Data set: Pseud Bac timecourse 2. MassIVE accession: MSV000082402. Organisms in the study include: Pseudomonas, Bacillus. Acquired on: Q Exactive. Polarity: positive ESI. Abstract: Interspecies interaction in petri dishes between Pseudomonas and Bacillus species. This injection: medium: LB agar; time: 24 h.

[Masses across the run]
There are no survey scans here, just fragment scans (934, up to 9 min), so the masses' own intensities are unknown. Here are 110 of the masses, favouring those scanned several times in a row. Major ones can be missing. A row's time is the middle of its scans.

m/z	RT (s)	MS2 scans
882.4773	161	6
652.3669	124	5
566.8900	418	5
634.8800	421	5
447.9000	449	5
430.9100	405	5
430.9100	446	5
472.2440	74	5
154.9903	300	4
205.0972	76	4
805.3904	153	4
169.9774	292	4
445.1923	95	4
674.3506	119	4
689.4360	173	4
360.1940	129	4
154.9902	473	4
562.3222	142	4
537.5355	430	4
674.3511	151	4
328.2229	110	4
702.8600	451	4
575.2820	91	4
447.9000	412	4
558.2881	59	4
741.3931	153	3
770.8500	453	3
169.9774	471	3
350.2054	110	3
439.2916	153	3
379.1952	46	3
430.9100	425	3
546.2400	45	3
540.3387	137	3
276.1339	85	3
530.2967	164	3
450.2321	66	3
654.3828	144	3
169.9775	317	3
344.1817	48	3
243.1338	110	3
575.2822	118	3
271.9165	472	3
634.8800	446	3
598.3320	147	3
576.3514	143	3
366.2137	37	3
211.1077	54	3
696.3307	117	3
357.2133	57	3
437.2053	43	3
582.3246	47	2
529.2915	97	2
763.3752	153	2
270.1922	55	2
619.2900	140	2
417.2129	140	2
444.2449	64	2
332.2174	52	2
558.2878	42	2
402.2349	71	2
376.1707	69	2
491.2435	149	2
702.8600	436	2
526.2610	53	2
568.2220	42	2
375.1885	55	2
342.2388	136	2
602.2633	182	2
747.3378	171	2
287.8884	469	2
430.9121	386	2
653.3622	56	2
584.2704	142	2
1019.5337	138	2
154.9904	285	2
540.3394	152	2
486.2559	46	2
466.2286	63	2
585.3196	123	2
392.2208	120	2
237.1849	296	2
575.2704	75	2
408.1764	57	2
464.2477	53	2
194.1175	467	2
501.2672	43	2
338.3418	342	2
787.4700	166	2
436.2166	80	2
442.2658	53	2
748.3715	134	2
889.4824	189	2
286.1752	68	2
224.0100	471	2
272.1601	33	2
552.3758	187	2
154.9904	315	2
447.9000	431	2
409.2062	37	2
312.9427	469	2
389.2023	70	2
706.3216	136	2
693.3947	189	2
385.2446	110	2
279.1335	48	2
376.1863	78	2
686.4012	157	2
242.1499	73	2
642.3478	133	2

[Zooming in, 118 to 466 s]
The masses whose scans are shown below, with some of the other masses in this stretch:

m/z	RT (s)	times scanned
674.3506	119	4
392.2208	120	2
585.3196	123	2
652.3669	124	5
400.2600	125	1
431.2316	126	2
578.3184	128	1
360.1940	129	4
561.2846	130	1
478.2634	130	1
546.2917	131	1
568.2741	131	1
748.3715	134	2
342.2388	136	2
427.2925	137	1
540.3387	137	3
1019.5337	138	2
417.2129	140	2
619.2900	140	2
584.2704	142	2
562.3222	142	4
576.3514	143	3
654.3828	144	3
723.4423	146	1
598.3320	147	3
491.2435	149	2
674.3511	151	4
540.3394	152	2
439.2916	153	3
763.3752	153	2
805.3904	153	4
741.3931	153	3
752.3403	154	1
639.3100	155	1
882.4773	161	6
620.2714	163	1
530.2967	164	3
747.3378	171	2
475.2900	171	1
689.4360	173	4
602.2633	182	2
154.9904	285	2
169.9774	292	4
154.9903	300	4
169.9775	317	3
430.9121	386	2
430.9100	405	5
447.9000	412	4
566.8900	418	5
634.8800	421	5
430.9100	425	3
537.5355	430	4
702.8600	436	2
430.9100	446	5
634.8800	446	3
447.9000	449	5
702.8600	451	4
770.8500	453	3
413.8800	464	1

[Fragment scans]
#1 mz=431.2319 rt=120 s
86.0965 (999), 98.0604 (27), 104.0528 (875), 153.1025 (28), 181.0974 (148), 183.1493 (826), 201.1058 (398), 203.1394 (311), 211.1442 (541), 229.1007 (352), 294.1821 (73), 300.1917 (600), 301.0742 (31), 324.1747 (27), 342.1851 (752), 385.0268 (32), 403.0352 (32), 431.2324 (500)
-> Ion C19H35N4O5S+, likely [M+H]+ of C19H34N4O5S; structure open. Likely class: Polypeptides.
Structure candidates for C19H34N4O5S [M+H]+, most likely first: CSCCC(N)C(=O)N1CCCC1C(=O)NC(CC(C)C)C(=O)NC(C)C(=O)O (in silico), p=0.06; CCC(C)C(NC(=O)C1CCCN1C(=O)C(N)CCSC)C(=O)NC(C)C(=O)O (in silico), p=0.04; other, p=0.90
Assigned peaks: 86.0965 C5H12N+; 104.0528 C4H10NS+; 181.0974 C9H13N2O2+; 183.1493 C10H19N2O+; 201.1058 C9H17N2OS+; 203.1394 C9H19N2O3+; 211.1442 C11H19N2O2+; 294.1821 C15H24N3O3+; 300.1917 C14H26N3O4+; 342.1851 C16H28N3O3S+ (C3H7NO2 lost); 431.2324 C19H35N4O5S+ precursor

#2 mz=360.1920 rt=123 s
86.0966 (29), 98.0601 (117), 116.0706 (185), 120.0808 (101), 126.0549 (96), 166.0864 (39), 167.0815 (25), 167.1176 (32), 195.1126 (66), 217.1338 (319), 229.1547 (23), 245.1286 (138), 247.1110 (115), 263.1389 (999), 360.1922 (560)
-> Tentatively Pro-Pro-Phe, O=C(O)C(Cc1ccccc1)NC(=O)C1CCCN1C(=O)C1CCCN1 or a related isomer (C19H25N3O4, [M+H]+). Likely class: Polypeptides.
Structure candidates for C19H25N3O4 [M+H]+, most likely first: Pro-Pro-Phe, O=C(O)C(Cc1ccccc1)NC(=O)C1CCCN1C(=O)C1CCCN1, p=0.40; Pro-Phe-Pro, O=C(NC(Cc1ccccc1)C(=O)N1CCCC1C(=O)O)C1CCCN1, p=0.09; other, p=0.51
Assigned peaks: 98.0601 C5H8NO+; 116.0706 C5H10NO2+; 120.0808 C8H10N+; 126.0549 C6H8NO2+; 195.1126 C10H15N2O2+; 217.1338 C13H17N2O+; 245.1286 C14H17N2O2+; 247.1110 C18H15O+; 263.1389 C14H19N2O3+ (C5H7NO lost); 360.1922 C19H26N3O4+ precursor

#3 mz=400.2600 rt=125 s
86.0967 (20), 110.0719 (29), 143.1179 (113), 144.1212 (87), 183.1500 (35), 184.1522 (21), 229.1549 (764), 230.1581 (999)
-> Best ion formula, uncertain: C23H34N3O3+. Some main peaks are unassigned, so the spectrum may be mixed.

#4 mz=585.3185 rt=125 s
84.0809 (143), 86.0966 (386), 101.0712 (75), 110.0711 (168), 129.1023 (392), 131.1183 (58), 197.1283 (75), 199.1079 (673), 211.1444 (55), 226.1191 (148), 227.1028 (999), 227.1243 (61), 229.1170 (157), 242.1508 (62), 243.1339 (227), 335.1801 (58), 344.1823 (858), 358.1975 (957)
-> Low-mass fragments fit 131.1183 C6H15N2O+, 129.1023 C6H13N2O+, 110.0711 C5H8N3+, 101.0712 C4H9N2O+, 86.0966 C5H12N+, 84.0809 C5H10N+. Possible markers: 110.0711 (histidine immonium), 86.0966 (leucine or isoleucine immonium). Formula candidates: C32H45N2O8+ 0.08. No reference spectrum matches.

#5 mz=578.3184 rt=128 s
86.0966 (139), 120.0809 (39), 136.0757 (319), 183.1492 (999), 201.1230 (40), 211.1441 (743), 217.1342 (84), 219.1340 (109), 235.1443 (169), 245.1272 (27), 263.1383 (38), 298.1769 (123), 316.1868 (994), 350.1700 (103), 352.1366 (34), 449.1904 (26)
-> Ion C28H44N5O8+, likely [M+H]+ of C28H43N5O8; structure open.
Assigned peaks: 86.0966 C5H12N+; 136.0757 C8H10NO+; 183.1492 C10H19N2O+; 201.1230 C9H17N2O3+; 211.1441 C11H19N2O2+; 217.1342 C13H17N2O+; 219.1340 C9H19N2O4+; 235.1443 C13H19N2O2+; 298.1769 C14H24N3O4+; 316.1868 C14H26N3O5+; 350.1700 C17H24N3O5+

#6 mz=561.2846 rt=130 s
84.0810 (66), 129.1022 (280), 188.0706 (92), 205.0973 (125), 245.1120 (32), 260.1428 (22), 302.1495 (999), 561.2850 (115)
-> Ion formula C27H41N6O5S+; adduct and structure open.
Assigned peaks: 84.0810 C5H10N+; 129.1022 C6H13N2O+; 188.0706 C11H10NO2+; 205.0973 C11H13N2O2+; 561.2850 C27H41N6O5S+ precursor

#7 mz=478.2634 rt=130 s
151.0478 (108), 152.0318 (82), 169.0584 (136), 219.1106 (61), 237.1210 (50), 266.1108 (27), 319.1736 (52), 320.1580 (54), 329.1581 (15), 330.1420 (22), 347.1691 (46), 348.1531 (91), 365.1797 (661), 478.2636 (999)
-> Ion C21H37N5NaO6+, likely [M+Na]+ of C21H37N5O6; structure open.
Assigned peaks: 151.0478 C5H8N2NaO2+; 152.0318 C5H7NNaO3+; 169.0584 C5H10N2NaO3+; 219.1106 C10H16N2NaO2+; 237.1210 C10H18N2NaO3+; 319.1736 C14H24N4NaO3+; 347.1691 C15H24N4NaO4+; 348.1531 C15H23N3NaO5+; 365.1797 C15H26N4NaO5+; 478.2636 C21H37N5NaO6+ precursor

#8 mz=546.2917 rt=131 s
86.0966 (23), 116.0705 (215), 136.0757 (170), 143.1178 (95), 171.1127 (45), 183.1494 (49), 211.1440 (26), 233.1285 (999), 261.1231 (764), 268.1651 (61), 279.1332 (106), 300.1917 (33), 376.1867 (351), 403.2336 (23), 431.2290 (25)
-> Ion C27H40N5O7+, likely [M+H]+ of C27H39N5O7; structure open. Likely class: Polypeptides.
Structure candidates for C27H39N5O7 [M+H]+, most likely first: CC(N)C(=O)NC(C(=O)N1CCCC1C(=O)NC(Cc1ccc(O)cc1)C(=O)N1CCCC1C(=O)O)C(C)C, p=0.09; CCC(C)C(NC(=O)CN)C(=O)N1CCCC1C(=O)NC(Cc1ccc(O)cc1)C(=O)N1CCCC1C(=O)O (in silico), p=0.03; other, p=0.88
Assigned peaks: 116.0705 C5H10NO2+; 136.0757 C8H10NO+; 143.1178 C7H15N2O+; 171.1127 C8H15N2O2+; 183.1494 C10H19N2O+; 233.1285 C13H17N2O2+; 261.1231 C14H17N2O3+; 268.1651 C13H22N3O3+; 279.1332 C14H19N2O4+; 376.1867 C19H26N3O5+

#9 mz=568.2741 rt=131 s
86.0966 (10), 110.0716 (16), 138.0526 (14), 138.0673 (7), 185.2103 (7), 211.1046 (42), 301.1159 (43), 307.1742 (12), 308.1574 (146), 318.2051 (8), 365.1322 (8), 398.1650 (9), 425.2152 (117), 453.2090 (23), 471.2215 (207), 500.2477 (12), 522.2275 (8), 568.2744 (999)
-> Comes out with scan 8, and the two masses fit one molecule, C27H39N5O7, as [M+H]+ there and [M+Na]+ here. So this ion is probably C27H39N5NaO7+.
Structure candidates for C27H39N5O7 [M+Na]+, most likely first: CC(N)C(=O)NC(C(=O)N1CCCC1C(=O)NC(Cc1ccc(O)cc1)C(=O)N1CCCC1C(=O)O)C(C)C, p=0.08; CC(C)CC(N)C(=O)NCC(=O)N1CCCC1C(=O)NC(Cc1ccc(O)cc1)C(=O)N1CCCC1C(=O)O (in silico), p=0.05; other, p=0.87
Assigned peaks: 86.0966 C5H12N+; 110.0716 C5H8N3+; 138.0526 C5H9NNaO2+; 425.2152 C21H30N4NaO4+; 453.2090 C22H30N4NaO5+; 568.2744 C27H39N5NaO7+ precursor

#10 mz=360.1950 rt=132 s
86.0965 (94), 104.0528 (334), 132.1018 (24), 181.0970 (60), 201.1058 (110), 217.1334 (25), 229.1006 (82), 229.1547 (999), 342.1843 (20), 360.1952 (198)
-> Tentatively Met-Pro-Ile, CCC(C)C(NC(=O)C1CCCN1C(=O)C(N)CCSC)C(=O)O or a related isomer (C16H29N3O4S, [M+H]+).
Structure candidates for C16H29N3O4S [M+H]+, most likely first: Met-Pro-Ile, CCC(C)C(NC(=O)C1CCCN1C(=O)C(N)CCSC)C(=O)O, p=0.22; Met-Pro-Leu, CSCCC(N)C(=O)N1CCCC1C(=O)NC(CC(C)C)C(=O)O, p=0.17; other, p=0.61
Assigned peaks: 86.0965 C5H12N+; 104.0528 C4H10NS+; 181.0970 C9H13N2O2+; 201.1058 C9H17N2OS+; 229.1006 C10H17N2O2S+; 229.1547 C11H21N2O3+; 360.1952 C16H30N3O4S+ precursor

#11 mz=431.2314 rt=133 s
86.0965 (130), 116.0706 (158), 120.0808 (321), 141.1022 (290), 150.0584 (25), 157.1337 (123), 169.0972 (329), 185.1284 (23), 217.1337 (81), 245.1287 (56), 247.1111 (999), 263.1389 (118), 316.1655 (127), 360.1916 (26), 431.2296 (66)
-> Tentatively CCC(C)C(NC(=O)C(C)N)C(=O)N1CCCC1C(=O)NC(CCSC)C(=O)O or a related isomer (C19H34N4O5S, [M+H]+). Likely class: Polypeptides.
Structure candidates for C19H34N4O5S [M+H]+, most likely first: CCC(C)C(NC(=O)C(C)N)C(=O)N1CCCC1C(=O)NC(CCSC)C(=O)O, p=0.35; CSCCC(NC(=O)C1CCCN1C(=O)C(CC(C)C)NC(=O)C(C)N)C(=O)O, p=0.18; other, p=0.47
Assigned peaks: 86.0965 C5H12N+; 116.0706 C5H10NO2+; 120.0808 C8H10N+; 141.1022 C7H13N2O+; 157.1337 C8H17N2O+; 169.0972 C8H13N2O2+; 217.1337 C13H17N2O+; 247.1111 C10H19N2O3S+; 263.1389 C14H19N2O3+; 316.1655 C17H22N3O3+; 431.2296 C19H35N4O5S+ precursor

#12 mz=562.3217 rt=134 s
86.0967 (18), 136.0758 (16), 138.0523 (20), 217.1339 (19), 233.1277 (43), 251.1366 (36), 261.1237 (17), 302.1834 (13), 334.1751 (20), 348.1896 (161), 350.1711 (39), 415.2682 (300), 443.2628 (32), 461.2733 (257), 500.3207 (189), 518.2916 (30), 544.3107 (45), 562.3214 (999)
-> Tentatively CCC(C)C(N)C(=O)N1CCCC1C(=O)N1CCCC1C(=O)NC(CC(C)C)C(=O)NC(C(=O)O)C(C)O or a related isomer (C26H45N5O7, [M+Na]+). Likely class: Polypeptides.
Structure candidates for C26H45N5O7 [M+Na]+, most likely first: CCC(C)C(N)C(=O)N1CCCC1C(=O)N1CCCC1C(=O)NC(CC(C)C)C(=O)NC(C(=O)O)C(C)O, p=0.26; CCC(C)C(N)C(=O)N1CCCC1C(=O)N1CCCC1C(=O)NC(C(=O)NC(C(=O)O)C(C)O)C(C)CC (in silico), p=0.05; CC(C)CC(N)C(=O)N1CCCC1C(=O)N1CCCC1C(=O)NC(CC(C)C)C(=O)NC(C(=O)O)C(C)O (in silico), p=0.03; CCC(C)C(NC(=O)C1CCCN1C(=O)C1CCCN1C(=O)C(N)CC(C)C)C(=O)NC(C(=O)O)C(C)O (in silico), p=0.03; other, p=0.63
Assigned peaks: 86.0967 C5H12N+; 136.0758 C8H10NO+; 138.0523 C5H9NNaO2+; 217.1339 C13H17N2O+; 233.1277 C13H17N2O2+; 251.1366 C11H20N2NaO3+; 350.1711 C17H24N3O5+; 500.3207 C25H43N5NaO4+ (CH2O3 lost); 544.3107 C26H43N5NaO6+ (H2O lost); 562.3214 C26H45N5NaO7+ precursor

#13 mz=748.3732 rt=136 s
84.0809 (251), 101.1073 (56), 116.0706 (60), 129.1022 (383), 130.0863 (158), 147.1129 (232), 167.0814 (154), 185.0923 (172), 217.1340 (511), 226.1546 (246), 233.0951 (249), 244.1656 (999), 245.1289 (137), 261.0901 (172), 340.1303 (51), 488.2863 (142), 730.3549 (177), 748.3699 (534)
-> Likely CSCCC(NC(=O)C(N)CCC(=O)O)C(=O)N1CCCC1C(=O)NC(Cc1ccccc1)C(=O)N1CCCC1C(=O)NC(CCCCN)C(=O)O or a close isomer (C35H53N7O9S, [M+H]+). Likely class: Polypeptides.
Assigned peaks: 84.0809 C5H10N+; 101.1073 C5H13N2+; 116.0706 C5H10NO2+; 129.1022 C6H13N2O+; 130.0863 C6H12NO2+; 147.1129 C6H15N2O2+; 167.0814 C8H11N2O2+; 185.0923 C8H13N2O3+; 217.1340 C13H17N2O+; 226.1546 C11H20N3O2+; 244.1656 C11H22N3O3+; 245.1289 C14H17N2O2+; 748.3699 C35H54N7O9S+ precursor

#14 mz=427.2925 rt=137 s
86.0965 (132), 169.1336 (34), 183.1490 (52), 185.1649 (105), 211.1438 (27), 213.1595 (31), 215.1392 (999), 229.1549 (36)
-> Ion C21H39N4O5+, likely [M+H]+ of C21H38N4O5; structure open. Likely class: Polypeptides.
Assigned peaks: 86.0965 C5H12N+; 183.1490 C10H19N2O+; 185.1649 C10H21N2O+; 215.1392 C10H19N2O3+

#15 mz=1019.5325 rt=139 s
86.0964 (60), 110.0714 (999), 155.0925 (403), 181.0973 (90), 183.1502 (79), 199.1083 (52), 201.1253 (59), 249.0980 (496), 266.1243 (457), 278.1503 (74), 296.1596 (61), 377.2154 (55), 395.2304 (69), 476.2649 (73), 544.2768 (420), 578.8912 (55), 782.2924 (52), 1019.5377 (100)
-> Best ion formula, uncertain: C46H75N12O12S+.
Assigned peaks: 86.0964 C5H12N+; 110.0714 C5H8N3+; 155.0925 C6H11N4O+; 782.2924 C30H44N11O12S+; 1019.5377 C46H75N12O12S+ precursor

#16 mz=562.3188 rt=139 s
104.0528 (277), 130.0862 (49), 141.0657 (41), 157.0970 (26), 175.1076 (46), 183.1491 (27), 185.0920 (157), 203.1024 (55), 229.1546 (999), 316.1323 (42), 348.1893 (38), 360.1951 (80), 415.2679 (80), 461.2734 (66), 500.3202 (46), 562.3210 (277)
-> Ion C26H45N5NaO7+, likely [M+Na]+ of C26H45N5O7; structure open. This scan alone may not settle the call.
Structure candidates for C26H45N5O7 [M+Na]+, most likely first: CCC(C)C(N)C(=O)N1CCCC1C(=O)N1CCCC1C(=O)NC(CC(C)C)C(=O)NC(C(=O)O)C(C)O, p=0.19; CCC(C)C(N)C(=O)N1CCCC1C(=O)N1CCCC1C(=O)NC(C(=O)NC(C(=O)O)C(C)O)C(C)CC (in silico), p=0.04; other, p=0.77
Assigned peaks: 130.0862 C6H12NO2+; 141.0657 C6H9N2O2+; 175.1076 C7H15N2O3+; 185.0920 C8H13N2O3+; 203.1024 C8H15N2O4+; 229.1546 C11H21N2O3+; 360.1951 C24H26NO2+; 500.3202 C25H43N5NaO4+ (CH2O3 lost); 562.3210 C26H45N5NaO7+ precursor

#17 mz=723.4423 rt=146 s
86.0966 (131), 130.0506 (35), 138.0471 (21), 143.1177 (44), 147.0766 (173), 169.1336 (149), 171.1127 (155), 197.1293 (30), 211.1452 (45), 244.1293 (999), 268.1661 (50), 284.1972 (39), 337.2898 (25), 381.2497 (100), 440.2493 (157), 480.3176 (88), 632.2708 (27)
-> Ion C34H59N8O9+, likely [M+H]+ of C34H58N8O9; structure open.
Assigned peaks: 86.0966 C5H12N+; 143.1177 C7H15N2O+; 147.0766 C5H11N2O3+; 169.1336 C9H17N2O+; 171.1127 C8H15N2O2+; 211.1452 C11H19N2O2+; 268.1661 C13H22N3O3+; 440.2493 C20H34N5O6+

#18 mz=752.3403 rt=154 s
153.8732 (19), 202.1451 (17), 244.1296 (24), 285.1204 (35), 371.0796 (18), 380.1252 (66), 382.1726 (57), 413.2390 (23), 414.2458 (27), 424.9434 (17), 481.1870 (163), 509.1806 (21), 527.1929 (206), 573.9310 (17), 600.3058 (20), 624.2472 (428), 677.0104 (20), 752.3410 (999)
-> Ion C35H51N7NaO8S+, likely [M+Na]+ of C35H51N7O8S; structure open. Likely class: Polypeptides.
Structure candidates for C35H51N7O8S [M+Na]+, most likely first: CSCCC(NC(=O)C1CCC(=O)N1)C(=O)N1CCCC1C(=O)NC(Cc1ccccc1)C(=O)N1CCCC1C(=O)NC(CCCCN)C(=O)O (in silico), p=0.19; other, p=0.81

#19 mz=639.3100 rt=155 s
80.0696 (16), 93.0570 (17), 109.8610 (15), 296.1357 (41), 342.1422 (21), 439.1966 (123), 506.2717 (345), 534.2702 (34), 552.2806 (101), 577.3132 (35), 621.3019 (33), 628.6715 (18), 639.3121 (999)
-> Ion C30H44N6NaO8+, likely [M+Na]+ of C30H44N6O8; structure open. Likely class: Polypeptides.
Assigned peaks: 577.3132 C29H42N6NaO5+ (CH2O3 lost); 621.3019 C30H42N6NaO7+ (H2O lost); 639.3121 C30H44N6NaO8+ precursor

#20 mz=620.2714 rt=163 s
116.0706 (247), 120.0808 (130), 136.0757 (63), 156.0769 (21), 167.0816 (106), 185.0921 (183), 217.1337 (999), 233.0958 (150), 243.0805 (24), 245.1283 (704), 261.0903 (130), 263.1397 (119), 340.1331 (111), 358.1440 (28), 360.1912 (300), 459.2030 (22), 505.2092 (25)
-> Ion C29H42N5O8S+, likely [M+H]+ of C29H41N5O8S; structure open. Likely class: Polypeptides.
Structure candidates for C29H41N5O8S [M+H]+, most likely first: CSCCC(NC(=O)C(N)CCC(=O)O)C(=O)N1CCCC1C(=O)NC(Cc1ccccc1)C(=O)N1CCCC1C(=O)O (in silico), p=0.23; other, p=0.77
Assigned peaks: 116.0706 C5H10NO2+; 120.0808 C8H10N+; 136.0757 C8H10NO+; 167.0816 C8H11N2O2+; 185.0921 C8H13N2O3+; 217.1337 C13H17N2O+; 245.1283 C14H17N2O2+; 263.1397 C14H19N2O3+

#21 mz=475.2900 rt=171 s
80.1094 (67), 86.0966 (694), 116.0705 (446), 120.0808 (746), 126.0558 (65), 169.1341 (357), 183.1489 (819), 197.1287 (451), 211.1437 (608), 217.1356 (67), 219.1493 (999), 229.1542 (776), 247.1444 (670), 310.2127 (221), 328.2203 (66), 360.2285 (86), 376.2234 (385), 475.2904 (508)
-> Ion C25H39N4O5+, likely [M+H]+ of C25H38N4O5; structure open. Likely class: Polypeptides.
Assigned peaks: 86.0966 C5H12N+; 116.0705 C5H10NO2+; 120.0808 C8H10N+; 126.0558 C6H8NO2+; 169.1341 C9H17N2O+; 183.1489 C10H19N2O+; 197.1287 C10H17N2O2+; 211.1437 C11H19N2O2+; 219.1493 C13H19N2O+; 229.1542 C11H21N2O3+; 247.1444 C14H19N2O2+; 310.2127 C16H28N3O3+; 360.2285 C20H30N3O3+; 376.2234 C20H30N3O4+ (C5H9NO lost); 475.2904 C25H39N4O5+ precursor

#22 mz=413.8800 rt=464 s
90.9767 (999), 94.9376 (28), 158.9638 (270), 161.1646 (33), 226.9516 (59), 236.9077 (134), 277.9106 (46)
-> Likely inorganic or metal-containing ion.

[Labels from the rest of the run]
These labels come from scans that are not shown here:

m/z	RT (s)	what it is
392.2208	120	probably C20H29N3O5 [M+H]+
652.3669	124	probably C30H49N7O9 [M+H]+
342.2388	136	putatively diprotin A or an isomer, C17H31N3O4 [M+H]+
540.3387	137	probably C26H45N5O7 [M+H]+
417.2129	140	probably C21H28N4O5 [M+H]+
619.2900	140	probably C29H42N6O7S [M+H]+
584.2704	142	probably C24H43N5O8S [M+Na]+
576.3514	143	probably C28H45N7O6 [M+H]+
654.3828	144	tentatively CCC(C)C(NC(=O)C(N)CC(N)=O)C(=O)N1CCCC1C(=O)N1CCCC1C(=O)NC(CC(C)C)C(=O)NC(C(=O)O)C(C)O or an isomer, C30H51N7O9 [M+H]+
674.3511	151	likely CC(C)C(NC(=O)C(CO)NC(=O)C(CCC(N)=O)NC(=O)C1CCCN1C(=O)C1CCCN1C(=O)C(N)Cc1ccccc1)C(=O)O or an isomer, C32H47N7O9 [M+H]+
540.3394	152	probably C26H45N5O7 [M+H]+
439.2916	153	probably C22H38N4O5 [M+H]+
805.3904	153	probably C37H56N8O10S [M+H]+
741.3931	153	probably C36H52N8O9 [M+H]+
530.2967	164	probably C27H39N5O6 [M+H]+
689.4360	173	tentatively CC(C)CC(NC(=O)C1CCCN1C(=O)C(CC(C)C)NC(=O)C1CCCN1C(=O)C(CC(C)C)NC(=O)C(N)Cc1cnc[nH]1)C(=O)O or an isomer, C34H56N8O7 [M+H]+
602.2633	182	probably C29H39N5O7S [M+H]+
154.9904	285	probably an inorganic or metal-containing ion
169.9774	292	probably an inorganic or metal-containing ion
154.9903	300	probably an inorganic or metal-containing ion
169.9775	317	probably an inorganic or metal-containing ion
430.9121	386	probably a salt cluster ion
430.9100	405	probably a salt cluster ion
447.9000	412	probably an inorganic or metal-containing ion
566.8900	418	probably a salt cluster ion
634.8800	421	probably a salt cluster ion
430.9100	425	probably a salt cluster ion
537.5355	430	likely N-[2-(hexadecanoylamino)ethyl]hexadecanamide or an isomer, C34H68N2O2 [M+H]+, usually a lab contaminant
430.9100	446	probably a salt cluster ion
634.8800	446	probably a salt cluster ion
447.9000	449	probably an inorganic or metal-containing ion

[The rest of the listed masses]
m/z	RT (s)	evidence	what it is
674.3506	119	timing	probably [M+Na]+ of the molecule that gives 652.3669 (C30H49N7O9)
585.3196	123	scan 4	not assigned
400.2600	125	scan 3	tentatively C23H34N3O3+ (the spectrum may be mixed)
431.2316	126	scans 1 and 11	tentatively CCC(C)C(NC(=O)C(C)N)C(=O)N1CCCC1C(=O)NC(CCSC)C(=O)O or an isomer, C19H34N4O5S [M+H]+
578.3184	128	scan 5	probably C28H43N5O8 [M+H]+
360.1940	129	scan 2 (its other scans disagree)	tentatively Pro-Pro-Phe or an isomer, C19H25N3O4 [M+H]+
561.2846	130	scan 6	C27H41N6O5S+
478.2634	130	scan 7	probably C21H37N5O6 [M+Na]+
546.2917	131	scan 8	probably C27H39N5O7 [M+H]+
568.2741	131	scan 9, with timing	probably [M+Na]+ of the molecule that gives 546.2917 (C27H39N5O7)
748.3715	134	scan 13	likely CSCCC(NC(=O)C(N)CCC(=O)O)C(=O)N1CCCC1C(=O)NC(Cc1ccccc1)C(=O)N1CCCC1C(=O)NC(CCCCN)C(=O)O or an isomer, C35H53N7O9S [M+H]+
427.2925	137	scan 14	probably C21H38N4O5 [M+H]+
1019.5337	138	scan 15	tentatively C46H75N12O12S+
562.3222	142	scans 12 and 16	tentatively CCC(C)C(N)C(=O)N1CCCC1C(=O)N1CCCC1C(=O)NC(CC(C)C)C(=O)NC(C(=O)O)C(C)O or an isomer, C26H45N5O7 [M+Na]+
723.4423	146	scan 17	probably C34H58N8O9 [M+H]+
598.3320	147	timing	probably [M+Na]+ of the molecule that gives 576.3514 (C28H45N7O6)
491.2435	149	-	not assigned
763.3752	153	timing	probably [M+Na]+ of the molecule that gives 741.3931 (C36H52N8O9)
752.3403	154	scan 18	probably C35H51N7O8S [M+Na]+
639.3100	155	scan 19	probably C30H44N6O8 [M+Na]+
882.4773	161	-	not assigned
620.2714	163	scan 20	probably C29H41N5O8S [M+H]+
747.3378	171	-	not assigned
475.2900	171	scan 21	probably C25H38N4O5 [M+H]+
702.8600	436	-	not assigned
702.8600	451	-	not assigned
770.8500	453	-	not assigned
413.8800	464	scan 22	probably an inorganic or metal-containing ion

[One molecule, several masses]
- At 124 s, 2 masses probably come from one molecule, C30H49N7O9: 652.3669 [M+H]+ and 674.3506 [M+Na]+.
- At 131 s, 2 masses probably come from one molecule, C27H39N5O7: 546.2917 [M+H]+ and 568.2741 [M+Na]+.
- At 143 s, 2 masses probably come from one molecule, C28H45N7O6: 576.3514 [M+H]+ and 598.3320 [M+Na]+.
- At 153 s, 2 masses probably come from one molecule, C36H52N8O9: 741.3931 [M+H]+ and 763.3752 [M+Na]+.